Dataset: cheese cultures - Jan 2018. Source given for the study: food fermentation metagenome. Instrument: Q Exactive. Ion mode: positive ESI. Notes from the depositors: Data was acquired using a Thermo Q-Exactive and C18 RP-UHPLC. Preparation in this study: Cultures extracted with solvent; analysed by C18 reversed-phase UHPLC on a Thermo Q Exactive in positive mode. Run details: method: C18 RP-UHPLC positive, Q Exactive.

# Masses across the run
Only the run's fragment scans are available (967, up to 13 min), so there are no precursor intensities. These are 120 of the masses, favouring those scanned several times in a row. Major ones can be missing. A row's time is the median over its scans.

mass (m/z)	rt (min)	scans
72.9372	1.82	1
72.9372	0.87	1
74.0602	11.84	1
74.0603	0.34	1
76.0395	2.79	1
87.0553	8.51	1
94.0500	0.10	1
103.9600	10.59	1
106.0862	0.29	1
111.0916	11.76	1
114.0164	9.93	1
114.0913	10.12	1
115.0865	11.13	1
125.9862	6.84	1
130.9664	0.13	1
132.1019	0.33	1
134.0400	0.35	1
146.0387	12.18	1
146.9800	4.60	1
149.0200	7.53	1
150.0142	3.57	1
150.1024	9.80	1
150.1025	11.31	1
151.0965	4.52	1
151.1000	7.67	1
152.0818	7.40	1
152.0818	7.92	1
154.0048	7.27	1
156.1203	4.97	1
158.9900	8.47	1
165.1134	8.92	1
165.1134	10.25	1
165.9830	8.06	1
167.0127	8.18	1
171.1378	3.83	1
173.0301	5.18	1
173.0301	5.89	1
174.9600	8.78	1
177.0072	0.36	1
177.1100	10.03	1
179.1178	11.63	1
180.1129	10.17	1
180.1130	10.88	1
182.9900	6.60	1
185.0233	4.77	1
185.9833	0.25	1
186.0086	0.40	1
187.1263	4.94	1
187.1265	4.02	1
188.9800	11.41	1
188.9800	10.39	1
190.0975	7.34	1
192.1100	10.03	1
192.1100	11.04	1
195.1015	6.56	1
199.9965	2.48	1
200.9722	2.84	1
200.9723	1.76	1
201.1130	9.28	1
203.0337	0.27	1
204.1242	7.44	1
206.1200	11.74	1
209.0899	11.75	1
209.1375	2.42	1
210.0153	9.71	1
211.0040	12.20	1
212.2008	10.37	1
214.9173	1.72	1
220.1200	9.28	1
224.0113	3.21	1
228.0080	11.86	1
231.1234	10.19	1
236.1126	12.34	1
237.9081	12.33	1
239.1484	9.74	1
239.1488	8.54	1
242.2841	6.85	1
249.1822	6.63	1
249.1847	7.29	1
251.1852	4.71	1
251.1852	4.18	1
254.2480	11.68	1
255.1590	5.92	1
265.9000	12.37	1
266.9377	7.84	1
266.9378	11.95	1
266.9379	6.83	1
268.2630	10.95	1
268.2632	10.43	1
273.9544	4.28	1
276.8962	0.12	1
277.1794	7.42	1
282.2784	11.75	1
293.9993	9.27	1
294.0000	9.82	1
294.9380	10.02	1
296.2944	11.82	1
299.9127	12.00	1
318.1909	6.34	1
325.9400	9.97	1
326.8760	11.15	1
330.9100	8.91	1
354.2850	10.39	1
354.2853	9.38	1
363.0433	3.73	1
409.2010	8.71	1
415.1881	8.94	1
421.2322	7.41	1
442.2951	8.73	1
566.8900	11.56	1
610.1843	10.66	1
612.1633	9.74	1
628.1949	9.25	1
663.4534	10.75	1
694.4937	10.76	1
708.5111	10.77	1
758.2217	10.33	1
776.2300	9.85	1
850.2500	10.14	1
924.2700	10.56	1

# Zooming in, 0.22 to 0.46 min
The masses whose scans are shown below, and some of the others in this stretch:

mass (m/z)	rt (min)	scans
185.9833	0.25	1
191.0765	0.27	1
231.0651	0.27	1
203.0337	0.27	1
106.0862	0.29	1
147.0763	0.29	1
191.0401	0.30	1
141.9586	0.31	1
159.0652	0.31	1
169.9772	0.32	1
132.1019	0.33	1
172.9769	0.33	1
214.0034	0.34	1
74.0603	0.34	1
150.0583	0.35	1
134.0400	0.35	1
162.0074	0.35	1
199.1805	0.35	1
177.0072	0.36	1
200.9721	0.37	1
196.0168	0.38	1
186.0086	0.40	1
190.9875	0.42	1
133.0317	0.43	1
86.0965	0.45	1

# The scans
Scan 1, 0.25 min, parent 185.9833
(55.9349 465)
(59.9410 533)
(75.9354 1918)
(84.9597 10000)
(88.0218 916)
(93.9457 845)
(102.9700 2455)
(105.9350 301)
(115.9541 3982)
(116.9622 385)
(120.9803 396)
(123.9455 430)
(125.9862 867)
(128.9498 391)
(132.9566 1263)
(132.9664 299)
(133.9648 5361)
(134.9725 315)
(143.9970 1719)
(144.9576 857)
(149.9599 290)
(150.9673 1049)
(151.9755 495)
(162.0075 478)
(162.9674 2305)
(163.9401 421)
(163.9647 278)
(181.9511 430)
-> Likely inorganic or metal-containing ion.

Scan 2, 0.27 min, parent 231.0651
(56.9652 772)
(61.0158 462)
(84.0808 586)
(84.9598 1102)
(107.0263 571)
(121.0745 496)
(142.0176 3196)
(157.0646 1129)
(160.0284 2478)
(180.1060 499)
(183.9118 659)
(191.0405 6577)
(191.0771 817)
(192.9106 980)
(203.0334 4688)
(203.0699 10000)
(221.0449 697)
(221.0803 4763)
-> Tentative composition C13H11O4+. Much of the strong signal is not assigned to this ion.

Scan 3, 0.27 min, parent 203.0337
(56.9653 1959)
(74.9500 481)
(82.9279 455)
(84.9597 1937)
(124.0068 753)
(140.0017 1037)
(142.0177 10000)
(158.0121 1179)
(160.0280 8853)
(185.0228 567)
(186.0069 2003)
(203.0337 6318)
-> Likely calcium adduct ion: CaC5H11N2O4+.

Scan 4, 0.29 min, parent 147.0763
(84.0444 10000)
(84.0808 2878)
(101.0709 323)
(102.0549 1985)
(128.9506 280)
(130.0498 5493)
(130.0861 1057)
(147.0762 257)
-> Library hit: Glutamine; C5H10N2O3; [M+H]+; N=C(O)CCC(N)C(=O)O. Isomers are not excluded. Belongs to Organic acids and derivatives > Carboxylic acids and derivatives.
Peak assignments:
- 147.0762: C5H11N2O3+ (precursor)
- 130.0498: C5H8NO3+ (loss of NH3)
- 102.0549: C4H8NO2+ (loss of CH3NO)
- 101.0709: C4H9N2O+ (loss of CH2O2)
- 84.0444: C4H6NO+ (loss of CH5NO2)

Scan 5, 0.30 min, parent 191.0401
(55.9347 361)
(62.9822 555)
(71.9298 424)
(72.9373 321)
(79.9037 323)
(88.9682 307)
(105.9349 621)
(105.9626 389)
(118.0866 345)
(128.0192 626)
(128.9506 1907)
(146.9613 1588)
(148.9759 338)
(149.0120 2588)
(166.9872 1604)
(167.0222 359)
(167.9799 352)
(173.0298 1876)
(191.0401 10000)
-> Comes out with scan 4, and together they fit one molecule, C5H10N2O3, as [M+H]+ there and [M+2Na-H]+ here. Going by this scan only: Likely inorganic or metal-containing ion.

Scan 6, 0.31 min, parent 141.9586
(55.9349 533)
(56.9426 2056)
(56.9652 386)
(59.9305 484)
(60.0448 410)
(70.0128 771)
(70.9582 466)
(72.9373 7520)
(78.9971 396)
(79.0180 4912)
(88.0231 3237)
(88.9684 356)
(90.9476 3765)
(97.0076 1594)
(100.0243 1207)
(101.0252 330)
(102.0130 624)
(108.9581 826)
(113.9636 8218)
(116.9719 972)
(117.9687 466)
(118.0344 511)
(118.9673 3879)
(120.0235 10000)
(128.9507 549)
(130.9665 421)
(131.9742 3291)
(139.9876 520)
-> Likely inorganic or metal-containing ion. A better scan would help confirm this.

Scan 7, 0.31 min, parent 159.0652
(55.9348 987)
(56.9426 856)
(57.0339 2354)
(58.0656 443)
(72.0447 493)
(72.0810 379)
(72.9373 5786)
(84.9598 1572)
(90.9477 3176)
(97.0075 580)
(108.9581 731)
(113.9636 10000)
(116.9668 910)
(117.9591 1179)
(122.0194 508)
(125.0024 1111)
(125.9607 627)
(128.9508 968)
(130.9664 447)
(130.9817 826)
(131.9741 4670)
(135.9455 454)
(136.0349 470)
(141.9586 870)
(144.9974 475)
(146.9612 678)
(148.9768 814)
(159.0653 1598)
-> Tentative composition C7H11O4+. This spectrum alone may not be enough to confirm it. Much of the strong signal is not assigned to this ion.

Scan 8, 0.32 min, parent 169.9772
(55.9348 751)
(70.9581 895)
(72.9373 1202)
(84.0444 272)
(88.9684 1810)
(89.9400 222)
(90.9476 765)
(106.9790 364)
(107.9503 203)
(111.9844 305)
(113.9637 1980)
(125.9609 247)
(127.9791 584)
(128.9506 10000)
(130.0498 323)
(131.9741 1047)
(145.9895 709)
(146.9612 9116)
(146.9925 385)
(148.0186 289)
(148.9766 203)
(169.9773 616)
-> Likely inorganic or metal-containing ion.

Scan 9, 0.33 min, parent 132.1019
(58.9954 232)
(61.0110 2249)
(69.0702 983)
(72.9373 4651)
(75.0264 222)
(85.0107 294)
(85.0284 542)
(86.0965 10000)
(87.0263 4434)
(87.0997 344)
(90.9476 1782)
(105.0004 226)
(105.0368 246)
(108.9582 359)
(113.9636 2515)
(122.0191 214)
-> [M+H]+ of C6H13NO2; a weak lead is Leucine, CC(C)CC(N)C(=O)O or something close to it. Much of the strong signal is not assigned to this ion.

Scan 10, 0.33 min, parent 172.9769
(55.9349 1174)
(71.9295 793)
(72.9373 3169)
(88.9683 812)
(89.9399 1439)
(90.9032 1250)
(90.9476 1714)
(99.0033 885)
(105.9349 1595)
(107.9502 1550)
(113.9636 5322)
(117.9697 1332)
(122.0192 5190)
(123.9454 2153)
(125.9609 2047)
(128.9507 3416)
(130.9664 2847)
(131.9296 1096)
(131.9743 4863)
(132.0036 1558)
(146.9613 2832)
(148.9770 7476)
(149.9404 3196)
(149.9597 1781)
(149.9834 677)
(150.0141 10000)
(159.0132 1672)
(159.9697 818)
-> Likely inorganic or metal-containing ion.

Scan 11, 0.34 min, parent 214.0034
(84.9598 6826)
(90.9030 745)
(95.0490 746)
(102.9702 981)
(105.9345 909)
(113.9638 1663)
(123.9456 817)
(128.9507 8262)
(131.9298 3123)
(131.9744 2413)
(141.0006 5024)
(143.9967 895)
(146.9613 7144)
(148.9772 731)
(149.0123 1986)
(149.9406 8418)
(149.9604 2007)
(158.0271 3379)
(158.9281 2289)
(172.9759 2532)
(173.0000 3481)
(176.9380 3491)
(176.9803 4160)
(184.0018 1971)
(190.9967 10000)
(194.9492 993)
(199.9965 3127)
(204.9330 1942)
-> Likely inorganic or metal-containing ion.

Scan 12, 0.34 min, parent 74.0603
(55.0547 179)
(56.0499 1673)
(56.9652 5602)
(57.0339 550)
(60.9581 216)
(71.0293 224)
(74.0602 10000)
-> Ion C3H8NO+, likely [M+H]+ of C3H7NO; structure open.

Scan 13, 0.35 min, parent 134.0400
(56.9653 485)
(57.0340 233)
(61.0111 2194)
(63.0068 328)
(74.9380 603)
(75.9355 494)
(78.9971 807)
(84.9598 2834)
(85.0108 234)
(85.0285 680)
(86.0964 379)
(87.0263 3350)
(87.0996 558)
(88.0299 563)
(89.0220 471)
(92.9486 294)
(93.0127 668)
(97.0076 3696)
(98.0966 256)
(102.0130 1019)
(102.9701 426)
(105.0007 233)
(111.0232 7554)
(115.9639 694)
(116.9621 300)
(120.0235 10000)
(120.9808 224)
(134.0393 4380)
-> Precursor loses CH4O to 102.0130. No confident formula. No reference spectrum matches.

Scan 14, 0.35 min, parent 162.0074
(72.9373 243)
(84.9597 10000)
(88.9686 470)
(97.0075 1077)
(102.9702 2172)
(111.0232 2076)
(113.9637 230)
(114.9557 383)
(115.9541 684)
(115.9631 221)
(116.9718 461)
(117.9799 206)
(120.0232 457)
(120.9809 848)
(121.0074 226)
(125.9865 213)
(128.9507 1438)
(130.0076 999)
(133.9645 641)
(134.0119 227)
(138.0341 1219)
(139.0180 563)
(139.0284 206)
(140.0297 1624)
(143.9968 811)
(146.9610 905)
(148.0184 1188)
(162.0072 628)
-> Likely inorganic or metal-containing ion.

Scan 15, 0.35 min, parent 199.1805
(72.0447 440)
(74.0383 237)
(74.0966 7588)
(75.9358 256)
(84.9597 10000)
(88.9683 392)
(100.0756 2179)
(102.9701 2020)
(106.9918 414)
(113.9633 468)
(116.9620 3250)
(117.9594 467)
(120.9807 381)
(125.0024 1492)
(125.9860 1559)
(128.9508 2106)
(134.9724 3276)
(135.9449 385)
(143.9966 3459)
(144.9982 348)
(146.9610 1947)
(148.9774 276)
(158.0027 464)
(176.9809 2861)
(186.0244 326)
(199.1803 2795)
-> Ion formula C11H23N2O+; adduct and structure open. A better scan would help confirm this. Much of the strong signal is not assigned to this ion.

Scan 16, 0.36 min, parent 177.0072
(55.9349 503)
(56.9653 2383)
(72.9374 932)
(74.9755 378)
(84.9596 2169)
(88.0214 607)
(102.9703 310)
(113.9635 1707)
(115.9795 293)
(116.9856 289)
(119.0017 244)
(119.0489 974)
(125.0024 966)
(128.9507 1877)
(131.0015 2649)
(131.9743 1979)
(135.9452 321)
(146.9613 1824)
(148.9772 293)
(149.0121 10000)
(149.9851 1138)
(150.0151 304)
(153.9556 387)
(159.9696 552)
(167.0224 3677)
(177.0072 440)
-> Likely calcium adduct ion: CaC4H9O5+.

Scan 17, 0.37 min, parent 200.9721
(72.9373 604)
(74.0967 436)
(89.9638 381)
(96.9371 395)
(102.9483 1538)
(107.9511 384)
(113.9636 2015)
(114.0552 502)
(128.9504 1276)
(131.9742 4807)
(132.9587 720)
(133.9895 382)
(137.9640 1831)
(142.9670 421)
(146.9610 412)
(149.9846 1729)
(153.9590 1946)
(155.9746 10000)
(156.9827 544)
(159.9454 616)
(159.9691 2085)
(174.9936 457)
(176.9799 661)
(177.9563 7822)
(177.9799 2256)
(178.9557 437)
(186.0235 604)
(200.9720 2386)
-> Likely inorganic or metal-containing ion.

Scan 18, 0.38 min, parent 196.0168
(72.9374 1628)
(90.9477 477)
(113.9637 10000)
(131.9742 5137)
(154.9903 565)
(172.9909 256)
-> Likely inorganic or metal-containing ion.

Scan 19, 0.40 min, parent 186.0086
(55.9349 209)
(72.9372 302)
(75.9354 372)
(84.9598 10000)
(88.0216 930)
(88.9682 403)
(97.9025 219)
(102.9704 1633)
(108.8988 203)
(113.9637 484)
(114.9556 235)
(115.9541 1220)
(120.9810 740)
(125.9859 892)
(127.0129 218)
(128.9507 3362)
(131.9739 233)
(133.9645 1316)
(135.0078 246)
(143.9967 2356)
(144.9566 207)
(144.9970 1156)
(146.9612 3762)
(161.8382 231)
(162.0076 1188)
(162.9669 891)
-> Likely inorganic or metal-containing ion.

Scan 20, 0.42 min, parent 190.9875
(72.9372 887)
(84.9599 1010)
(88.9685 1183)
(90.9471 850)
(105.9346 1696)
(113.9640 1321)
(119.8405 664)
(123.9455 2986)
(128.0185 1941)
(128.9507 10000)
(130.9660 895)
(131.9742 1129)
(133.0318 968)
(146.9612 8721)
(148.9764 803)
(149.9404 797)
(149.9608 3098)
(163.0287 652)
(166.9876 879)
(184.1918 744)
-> Likely inorganic or metal-containing ion.

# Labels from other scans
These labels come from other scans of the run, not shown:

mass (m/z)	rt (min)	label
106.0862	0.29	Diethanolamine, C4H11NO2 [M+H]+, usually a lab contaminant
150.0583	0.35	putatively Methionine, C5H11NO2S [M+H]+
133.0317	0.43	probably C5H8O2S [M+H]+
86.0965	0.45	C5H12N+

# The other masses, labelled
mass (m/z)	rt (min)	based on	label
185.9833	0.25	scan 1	probably an inorganic or metal-containing ion
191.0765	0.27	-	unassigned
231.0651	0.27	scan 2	tentatively C13H11O4+ (the spectrum may be mixed)
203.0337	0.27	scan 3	probably a calcium adduct ion
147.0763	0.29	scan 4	putatively Glutamine, C5H10N2O3 [M+H]+
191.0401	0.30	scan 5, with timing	probably [M+2Na-H]+ of the molecule that gives 147.0763 (putatively Glutamine)
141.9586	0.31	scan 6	probably an inorganic or metal-containing ion
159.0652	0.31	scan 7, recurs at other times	tentatively C7H11O4+ (the spectrum may be mixed) (perhaps background, or a peak's tail)
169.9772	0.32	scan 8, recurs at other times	probably an inorganic or metal-containing ion (perhaps background, or a peak's tail)
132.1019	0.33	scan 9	tentatively Leucine or an isomer, C6H13NO2 [M+H]+ (the spectrum may be mixed)
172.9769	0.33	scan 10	probably an inorganic or metal-containing ion
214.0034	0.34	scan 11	probably an inorganic or metal-containing ion
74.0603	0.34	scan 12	probably C3H7NO [M+H]+
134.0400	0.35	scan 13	unassigned
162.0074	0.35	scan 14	probably an inorganic or metal-containing ion
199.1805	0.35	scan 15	probably C11H23N2O+ (the spectrum may be mixed)
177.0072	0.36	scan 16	probably a calcium adduct ion
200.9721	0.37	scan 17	probably an inorganic or metal-containing ion
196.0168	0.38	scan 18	probably an inorganic or metal-containing ion
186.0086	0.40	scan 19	probably an inorganic or metal-containing ion
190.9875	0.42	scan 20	probably an inorganic or metal-containing ion

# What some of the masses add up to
- At 0.29 min, 2 masses probably come from one molecule, putatively Glutamine (C5H10N2O3): 147.0763 [M+H]+ and 191.0401 [M+2Na-H]+.